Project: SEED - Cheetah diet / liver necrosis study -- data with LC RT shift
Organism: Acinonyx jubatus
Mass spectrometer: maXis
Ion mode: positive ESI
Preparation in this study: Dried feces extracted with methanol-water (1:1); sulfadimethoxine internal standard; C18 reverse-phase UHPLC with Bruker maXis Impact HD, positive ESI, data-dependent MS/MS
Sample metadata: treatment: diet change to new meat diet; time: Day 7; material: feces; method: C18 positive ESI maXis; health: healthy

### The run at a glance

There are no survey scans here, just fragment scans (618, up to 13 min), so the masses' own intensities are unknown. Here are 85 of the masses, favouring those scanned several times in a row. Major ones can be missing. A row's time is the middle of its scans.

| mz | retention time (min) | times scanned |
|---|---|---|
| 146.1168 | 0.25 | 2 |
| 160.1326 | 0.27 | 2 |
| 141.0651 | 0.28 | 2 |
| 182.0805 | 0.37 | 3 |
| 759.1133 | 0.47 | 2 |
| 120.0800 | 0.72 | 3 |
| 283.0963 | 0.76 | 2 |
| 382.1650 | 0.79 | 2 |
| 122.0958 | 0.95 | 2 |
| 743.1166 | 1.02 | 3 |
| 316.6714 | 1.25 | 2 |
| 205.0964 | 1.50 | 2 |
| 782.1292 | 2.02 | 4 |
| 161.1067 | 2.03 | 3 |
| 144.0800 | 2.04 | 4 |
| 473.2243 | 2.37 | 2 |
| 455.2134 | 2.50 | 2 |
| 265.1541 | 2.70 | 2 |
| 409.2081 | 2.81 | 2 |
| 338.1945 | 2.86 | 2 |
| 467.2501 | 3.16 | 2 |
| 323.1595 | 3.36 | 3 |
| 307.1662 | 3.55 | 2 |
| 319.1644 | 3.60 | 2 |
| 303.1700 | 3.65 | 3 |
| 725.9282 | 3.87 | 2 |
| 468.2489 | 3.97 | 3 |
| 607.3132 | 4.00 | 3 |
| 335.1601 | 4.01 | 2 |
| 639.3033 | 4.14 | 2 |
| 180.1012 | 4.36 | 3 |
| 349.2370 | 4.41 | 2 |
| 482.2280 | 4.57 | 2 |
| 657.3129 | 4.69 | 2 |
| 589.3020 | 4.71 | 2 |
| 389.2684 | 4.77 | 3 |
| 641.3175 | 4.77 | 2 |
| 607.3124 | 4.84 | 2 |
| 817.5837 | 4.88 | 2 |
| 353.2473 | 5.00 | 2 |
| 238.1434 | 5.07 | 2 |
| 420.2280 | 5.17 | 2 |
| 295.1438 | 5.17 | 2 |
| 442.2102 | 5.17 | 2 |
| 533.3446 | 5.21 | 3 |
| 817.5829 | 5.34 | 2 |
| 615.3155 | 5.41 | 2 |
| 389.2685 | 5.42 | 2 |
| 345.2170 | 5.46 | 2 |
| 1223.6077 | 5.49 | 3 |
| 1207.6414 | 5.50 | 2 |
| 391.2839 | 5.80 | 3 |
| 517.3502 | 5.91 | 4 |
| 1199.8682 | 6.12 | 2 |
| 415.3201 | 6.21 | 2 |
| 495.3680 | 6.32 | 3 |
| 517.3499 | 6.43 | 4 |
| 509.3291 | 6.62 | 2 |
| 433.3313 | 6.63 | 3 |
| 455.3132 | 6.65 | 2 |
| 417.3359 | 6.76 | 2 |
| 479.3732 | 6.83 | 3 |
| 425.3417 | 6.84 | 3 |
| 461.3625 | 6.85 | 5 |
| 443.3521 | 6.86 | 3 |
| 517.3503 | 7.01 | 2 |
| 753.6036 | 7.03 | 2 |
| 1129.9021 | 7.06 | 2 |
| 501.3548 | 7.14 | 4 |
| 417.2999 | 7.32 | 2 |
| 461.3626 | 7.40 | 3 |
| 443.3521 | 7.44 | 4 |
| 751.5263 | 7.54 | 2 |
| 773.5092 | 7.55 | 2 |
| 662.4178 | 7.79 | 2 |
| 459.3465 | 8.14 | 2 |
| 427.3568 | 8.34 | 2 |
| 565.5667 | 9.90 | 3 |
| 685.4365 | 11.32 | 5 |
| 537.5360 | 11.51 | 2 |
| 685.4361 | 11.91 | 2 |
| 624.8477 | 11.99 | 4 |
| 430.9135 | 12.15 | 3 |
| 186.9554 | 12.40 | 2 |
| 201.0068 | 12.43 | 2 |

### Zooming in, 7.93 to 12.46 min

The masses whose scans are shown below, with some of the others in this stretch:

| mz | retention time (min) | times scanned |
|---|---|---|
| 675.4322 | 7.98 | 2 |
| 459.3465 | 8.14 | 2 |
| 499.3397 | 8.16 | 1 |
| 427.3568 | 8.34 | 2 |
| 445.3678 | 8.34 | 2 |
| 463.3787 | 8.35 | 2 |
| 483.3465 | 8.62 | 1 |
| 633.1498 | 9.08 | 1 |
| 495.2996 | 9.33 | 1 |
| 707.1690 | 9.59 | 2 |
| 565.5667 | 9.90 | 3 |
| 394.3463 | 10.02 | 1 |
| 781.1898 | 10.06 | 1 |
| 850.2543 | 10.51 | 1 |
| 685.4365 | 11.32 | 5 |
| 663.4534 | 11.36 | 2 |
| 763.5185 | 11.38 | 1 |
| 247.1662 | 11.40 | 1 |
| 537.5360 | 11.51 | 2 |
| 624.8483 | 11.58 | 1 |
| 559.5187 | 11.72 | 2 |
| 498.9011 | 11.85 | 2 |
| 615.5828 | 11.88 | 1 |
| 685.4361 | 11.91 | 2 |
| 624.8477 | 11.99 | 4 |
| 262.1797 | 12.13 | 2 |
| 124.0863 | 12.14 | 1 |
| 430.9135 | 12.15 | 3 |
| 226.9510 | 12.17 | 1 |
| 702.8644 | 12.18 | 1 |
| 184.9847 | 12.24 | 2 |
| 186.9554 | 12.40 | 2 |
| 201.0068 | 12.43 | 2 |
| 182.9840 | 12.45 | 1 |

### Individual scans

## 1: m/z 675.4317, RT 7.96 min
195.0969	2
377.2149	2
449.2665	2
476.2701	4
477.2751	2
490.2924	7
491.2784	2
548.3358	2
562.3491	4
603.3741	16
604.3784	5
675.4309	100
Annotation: The ion is C34H60N4NaO8+. A better scan would help confirm this.

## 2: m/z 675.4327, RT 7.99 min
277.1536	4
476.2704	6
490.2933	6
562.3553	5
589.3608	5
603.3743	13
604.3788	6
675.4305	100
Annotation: Ion C34H60N4NaO8+, likely [M+Na]+ of C34H60N4O8; structure open. Confidence 0.92. Class: Peptidomimetics.
Peak assignments: 675.4305 C34H60N4NaO8+ precursor; 490.2933 C31H40NO4+; 476.2704 C23H39N3NaO6+
Structure candidates for C34H60N4O8 [M+Na]+, most likely first: CC(C)CC1NC(=O)C(C(C)C)NC(=O)C(C(C)C)OC(=O)C(CC(C)C)N(C)C(=O)C(C(C)C)NC(=O)C(CC(C)C)OC1=O (0.06); Sporidesmolide II, CCC(C)C1N=C(O)C(C(C)C)OC(=O)C(CC(C)C)N(C)C(=O)C(C(C)C)N=C(O)C(C(C)C)OC(=O)C(CC(C)C)N=C1O (0.05); CC(C)CC1C(=O)OC(C(C)C)C(=O)NC(C(C)C)C(=O)N(C)C(CC(C)C)C(=O)OC(C(C)C)C(=O)NC(C(C)C)C(=O)N1C (in silico) (0.04); CCC(C)C1C(=O)OC(C(C)C)C(=O)NC(C(C)C)C(=O)N(C)C(CC(C)C)C(=O)OC(C(C)C)C(=O)NC(C(C)C)C(=O)N1C (in silico) (0.03); something else (0.82)

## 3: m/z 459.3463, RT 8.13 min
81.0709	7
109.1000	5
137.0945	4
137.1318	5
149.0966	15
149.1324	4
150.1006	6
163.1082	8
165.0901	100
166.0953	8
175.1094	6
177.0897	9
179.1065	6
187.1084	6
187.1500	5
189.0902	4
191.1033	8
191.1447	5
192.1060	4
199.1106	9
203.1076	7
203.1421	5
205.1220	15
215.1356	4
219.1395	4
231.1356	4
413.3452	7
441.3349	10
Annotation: Ion C29H47O4+, likely [M+H]+ of C29H46O4; structure open. Confidence 0.71. Class: Prenol lipids.
Peak assignments: 441.3349 C29H45O3+ loss of H2O; 231.1356 C15H19O2+; 205.1220 C13H17O2+; 203.1421 C14H19O+; 199.1106 C14H15O+; 189.0902 C12H13O2+; 179.1065 C11H15O2+; 177.0897 C11H13O2+; 165.0901 C10H13O2+; 149.1324 C11H17+; 137.1318 C10H17+; 137.0945 C9H13O+; 109.1000 C8H13+
Structure candidates for C29H46O4 [M+H]+, most likely first: CC(=CCCC(C)CCCC(C)CCCC1(C)CCc2c(C)c(O)c(C)c(C)c2O1)C(=O)O (in silico) (0.14); Cc1c(C)c2c(c(C=O)c1O)CCC(C)(C(=O)CCC(C)CCCC(C)CCCC(C)C)O2 (0.10); something else (0.76)

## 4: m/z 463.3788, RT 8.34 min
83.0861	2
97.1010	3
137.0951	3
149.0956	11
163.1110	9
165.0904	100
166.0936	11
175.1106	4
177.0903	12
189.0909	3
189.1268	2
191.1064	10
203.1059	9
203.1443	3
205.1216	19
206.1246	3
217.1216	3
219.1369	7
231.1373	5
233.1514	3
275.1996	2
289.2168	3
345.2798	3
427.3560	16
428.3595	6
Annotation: Tentatively Cc1c(C)c2c(c(C)c1O)CCC(C)(CCCC(C)CCCC(C)(O)CCCC(C)(C)O)O2 or a related isomer (C29H50O4, [M+H]+). Confidence 0.51. Class: Prenol lipids.
Peak assignments: 427.3560 C29H47O2+ loss of 2 H2O; 231.1373 C15H19O2+; 219.1369 C14H19O2+; 205.1216 C13H17O2+; 203.1059 C13H15O2+; 191.1064 C12H15O2+; 177.0903 C11H13O2+; 175.1106 C12H15O+; 165.0904 C10H13O2+; 163.1110 C11H15O+; 149.0956 C10H13O+
Structure candidates for C29H50O4 [M+H]+, most likely first: Cc1c(C)c2c(c(C)c1O)CCC(C)(CCCC(C)CCCC(C)(O)CCCC(C)(C)O)O2 (0.37); CC1=C(C)C(=O)C(CCC(C)(O)CCCC(C)CCCC(C)CCCC(C)(C)O)=C(C)C1=O (0.10); Cc1c(C)c2c(c(C)c1O)CCC(C)(CCCC(C)CC(O)CC(C)CCCC(C)(C)O)O2 (0.09); Cc1c(C)c2c(c(C)c1O)CC(O)C(C)(CCCC(C)CCCC(C)CCCC(C)CO)O2 (in silico) (0.04); something else (0.40)

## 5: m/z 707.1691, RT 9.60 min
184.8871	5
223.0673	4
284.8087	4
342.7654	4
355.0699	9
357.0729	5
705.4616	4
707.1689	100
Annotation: Likely siloxane background ion. A better scan would help confirm this. Confidence 0.93.

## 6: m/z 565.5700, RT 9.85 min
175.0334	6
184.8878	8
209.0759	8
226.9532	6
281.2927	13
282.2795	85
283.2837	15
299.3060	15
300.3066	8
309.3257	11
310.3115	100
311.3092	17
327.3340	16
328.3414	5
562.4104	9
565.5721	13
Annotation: Tentative composition C36H73N2O2+. The call may need more than this one scan. Confidence 0.59.
Peak assignments: 327.3340 C20H43N2O+; 309.3257 C20H41N2+; 299.3060 C18H39N2O+; 282.2795 C18H36NO+; 281.2927 C18H37N2+
Structure candidates for C36H72N2O2 [M+H]+, most likely first: N-[2-(hexadecanoylamino)ethyl]octadecanamide, CCCCCCCCCCCCCCCCCC(=O)NCCNC(=O)CCCCCCCCCCCCCCC (0.08); CCCCCCCCCCCCCCCC(=O)NCCN(CC)C(=O)CCCCCCCCCCCCCCC (in silico) (0.04); something else (0.88)

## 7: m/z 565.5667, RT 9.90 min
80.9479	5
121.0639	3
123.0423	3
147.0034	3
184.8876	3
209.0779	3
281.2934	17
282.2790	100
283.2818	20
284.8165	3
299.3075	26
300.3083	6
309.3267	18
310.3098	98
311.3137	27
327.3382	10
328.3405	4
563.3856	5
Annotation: Tentative composition C36H73N2O2+. The call may need more than this one scan. Confidence 0.83.
Peak assignments: 310.3098 C20H40NO+; 309.3267 C20H41N2+; 282.2790 C18H36NO+; 281.2934 C18H37N2+
Structure candidates for C36H72N2O2 [M+H]+, most likely first: N-[2-(hexadecanoylamino)ethyl]octadecanamide, CCCCCCCCCCCCCCCCCC(=O)NCCNC(=O)CCCCCCCCCCCCCCC (0.11); CCCCCCCCCCCCCCCC(=O)NCCN(CC)C(=O)CCCCCCCCCCCCCCC (in silico) (0.05); something else (0.84)

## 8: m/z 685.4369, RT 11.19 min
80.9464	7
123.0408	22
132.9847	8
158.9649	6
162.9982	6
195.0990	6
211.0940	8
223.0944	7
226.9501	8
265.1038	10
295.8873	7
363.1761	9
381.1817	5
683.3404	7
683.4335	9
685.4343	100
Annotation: Tentative composition C42H63NaO4P+. This ion alone may not settle the call.

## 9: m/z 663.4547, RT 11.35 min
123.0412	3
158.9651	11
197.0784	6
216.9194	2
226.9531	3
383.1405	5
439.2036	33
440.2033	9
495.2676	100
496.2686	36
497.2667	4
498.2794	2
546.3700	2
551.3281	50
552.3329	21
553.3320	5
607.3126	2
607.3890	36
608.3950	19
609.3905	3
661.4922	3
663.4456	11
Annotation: Tris(2,4-di-tert-butylphenyl)phosphate, C42H63O4P, [M+H]+, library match (level 2). SMILES CC(C)(C)c1ccc(OP(=O)(Oc2ccc(C(C)(C)C)cc2C(C)(C)C)Oc2ccc(C(C)(C)C)cc2C(C)(C)C)c(C(C)(C)C)c1. Class: Organic acids and derivatives / Organic phosphoric acids and derivatives.
Peak assignments: 663.4456 C42H64O4P+ precursor; 608.3950 C38H57O4P+•; 607.3890 C38H56O4P+ loss of C4H8; 551.3281 C34H48O4P+; 439.2036 C26H32O4P+; 383.1405 C22H24O4P+

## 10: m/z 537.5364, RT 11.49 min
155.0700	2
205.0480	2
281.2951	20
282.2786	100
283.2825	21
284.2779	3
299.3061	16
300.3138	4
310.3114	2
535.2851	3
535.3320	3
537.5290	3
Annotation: Tentatively N-[2-(hexadecanoylamino)ethyl]hexadecanamide, CCCCCCCCCCCCCCCC(=O)NCCNC(=O)CCCCCCCCCCCCCCC or a related isomer (C34H68N2O2, [M+H]+). Confidence 0.67. Class: Fatty Acyls.
Peak assignments: 537.5290 C34H69N2O2+ precursor; 299.3061 C18H39N2O+; 282.2786 C18H36NO+; 281.2951 C18H37N2+

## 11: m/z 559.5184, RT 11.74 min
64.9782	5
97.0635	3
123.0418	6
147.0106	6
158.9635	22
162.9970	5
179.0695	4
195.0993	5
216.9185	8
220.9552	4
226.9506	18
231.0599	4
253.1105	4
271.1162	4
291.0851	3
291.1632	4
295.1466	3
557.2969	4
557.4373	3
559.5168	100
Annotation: Likely inorganic or metal-containing ion. A better scan would help confirm this. Confidence 0.77.

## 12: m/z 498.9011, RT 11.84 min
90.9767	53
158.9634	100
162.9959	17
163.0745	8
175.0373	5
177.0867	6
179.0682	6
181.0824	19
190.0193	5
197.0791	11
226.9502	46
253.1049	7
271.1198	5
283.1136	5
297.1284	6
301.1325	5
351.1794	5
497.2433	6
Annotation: Likely salt cluster ion. Confidence 0.96.

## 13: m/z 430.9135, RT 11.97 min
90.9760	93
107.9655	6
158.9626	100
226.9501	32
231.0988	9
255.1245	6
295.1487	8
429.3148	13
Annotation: Likely salt cluster ion. Confidence 0.84.

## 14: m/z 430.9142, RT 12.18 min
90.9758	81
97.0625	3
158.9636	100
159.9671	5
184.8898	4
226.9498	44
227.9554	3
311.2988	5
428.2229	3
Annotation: Likely salt cluster ion. Confidence 0.84.

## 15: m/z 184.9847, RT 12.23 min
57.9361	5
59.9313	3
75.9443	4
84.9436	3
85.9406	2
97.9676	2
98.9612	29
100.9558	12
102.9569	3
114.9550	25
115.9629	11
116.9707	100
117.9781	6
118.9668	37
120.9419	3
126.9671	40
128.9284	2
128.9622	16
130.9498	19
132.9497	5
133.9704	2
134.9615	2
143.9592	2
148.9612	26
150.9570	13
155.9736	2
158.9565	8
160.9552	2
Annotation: Likely inorganic or metal-containing ion. Confidence 0.80.

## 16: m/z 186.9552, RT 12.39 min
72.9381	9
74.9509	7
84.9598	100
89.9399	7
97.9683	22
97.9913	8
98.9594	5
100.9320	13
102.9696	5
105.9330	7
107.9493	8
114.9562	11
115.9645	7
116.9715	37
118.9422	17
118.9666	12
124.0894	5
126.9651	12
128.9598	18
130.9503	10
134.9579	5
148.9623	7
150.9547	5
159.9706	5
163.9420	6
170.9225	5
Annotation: Likely inorganic or metal-containing ion. Confidence 0.80.

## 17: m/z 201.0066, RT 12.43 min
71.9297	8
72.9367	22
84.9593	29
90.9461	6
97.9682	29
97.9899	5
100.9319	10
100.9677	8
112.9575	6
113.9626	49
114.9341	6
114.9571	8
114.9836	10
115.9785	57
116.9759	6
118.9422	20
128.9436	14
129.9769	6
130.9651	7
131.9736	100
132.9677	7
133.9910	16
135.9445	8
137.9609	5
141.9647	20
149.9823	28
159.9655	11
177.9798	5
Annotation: Likely inorganic or metal-containing ion. Confidence 0.80.

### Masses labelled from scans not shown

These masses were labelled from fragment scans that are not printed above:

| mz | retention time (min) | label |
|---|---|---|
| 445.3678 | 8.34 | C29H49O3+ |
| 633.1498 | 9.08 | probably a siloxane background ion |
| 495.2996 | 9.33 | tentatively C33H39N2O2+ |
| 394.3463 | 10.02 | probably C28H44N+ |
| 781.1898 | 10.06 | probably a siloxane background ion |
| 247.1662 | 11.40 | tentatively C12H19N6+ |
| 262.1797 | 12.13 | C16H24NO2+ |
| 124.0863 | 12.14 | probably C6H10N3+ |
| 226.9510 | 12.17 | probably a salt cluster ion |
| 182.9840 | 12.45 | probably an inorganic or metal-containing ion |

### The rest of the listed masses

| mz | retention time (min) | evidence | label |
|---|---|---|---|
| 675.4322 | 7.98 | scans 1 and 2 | probably C34H60N4O8 [M+Na]+ |
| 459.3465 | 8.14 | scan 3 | probably C29H46O4 [M+H]+ |
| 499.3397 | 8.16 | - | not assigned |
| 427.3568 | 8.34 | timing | probably [M+H-2H2O]+ of the molecule that gives 463.3787 (C29H50O4) |
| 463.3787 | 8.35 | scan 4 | tentatively Cc1c(C)c2c(c(C)c1O)CCC(C)(CCCC(C)CCCC(C)(O)CCCC(C)(C)O)O2 or an isomer, C29H50O4 [M+H]+ |
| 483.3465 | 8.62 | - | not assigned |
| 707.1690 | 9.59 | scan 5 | probably a siloxane background ion |
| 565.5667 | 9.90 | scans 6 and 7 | tentatively C36H73N2O2+ |
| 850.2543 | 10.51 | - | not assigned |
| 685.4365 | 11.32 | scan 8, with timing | probably [M+Na]+ of the molecule that gives 663.4534 (putatively Tris(2,4-di-tert-butylphenyl)phosphate), usually a lab contaminant |
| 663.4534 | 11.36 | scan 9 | putatively Tris(2,4-di-tert-butylphenyl)phosphate, C42H63O4P [M+H]+, usually a lab contaminant |
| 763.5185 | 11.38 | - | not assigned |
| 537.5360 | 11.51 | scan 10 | tentatively N-[2-(hexadecanoylamino)ethyl]hexadecanamide or an isomer, C34H68N2O2 [M+H]+, usually a lab contaminant |
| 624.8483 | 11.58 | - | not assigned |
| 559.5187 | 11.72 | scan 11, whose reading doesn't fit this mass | not assigned |
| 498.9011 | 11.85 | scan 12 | probably a salt cluster ion |
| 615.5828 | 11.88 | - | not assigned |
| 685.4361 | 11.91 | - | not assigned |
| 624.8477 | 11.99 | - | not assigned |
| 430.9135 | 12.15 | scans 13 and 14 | probably a salt cluster ion |
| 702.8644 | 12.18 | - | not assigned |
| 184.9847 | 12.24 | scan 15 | probably an inorganic or metal-containing ion |
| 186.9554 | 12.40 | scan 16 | probably an inorganic or metal-containing ion |
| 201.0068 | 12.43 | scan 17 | probably an inorganic or metal-containing ion |

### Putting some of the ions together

- At 8.35 min, 2 masses probably come from one molecule, tentatively Cc1c(C)c2c(c(C)c1O)CCC(C)(CCCC(C)CCCC(C)(O)CCCC(C)(C)O)O2 or an isomer (C29H50O4): 463.3787 [M+H]+ and 427.3568 [M+H-2H2O]+.
- At 11.36 min, 2 masses probably come from one molecule, putatively Tris(2,4-di-tert-butylphenyl)phosphate (C42H63O4P), usually a lab contaminant: 663.4534 [M+H]+ and 685.4365 [M+Na]+.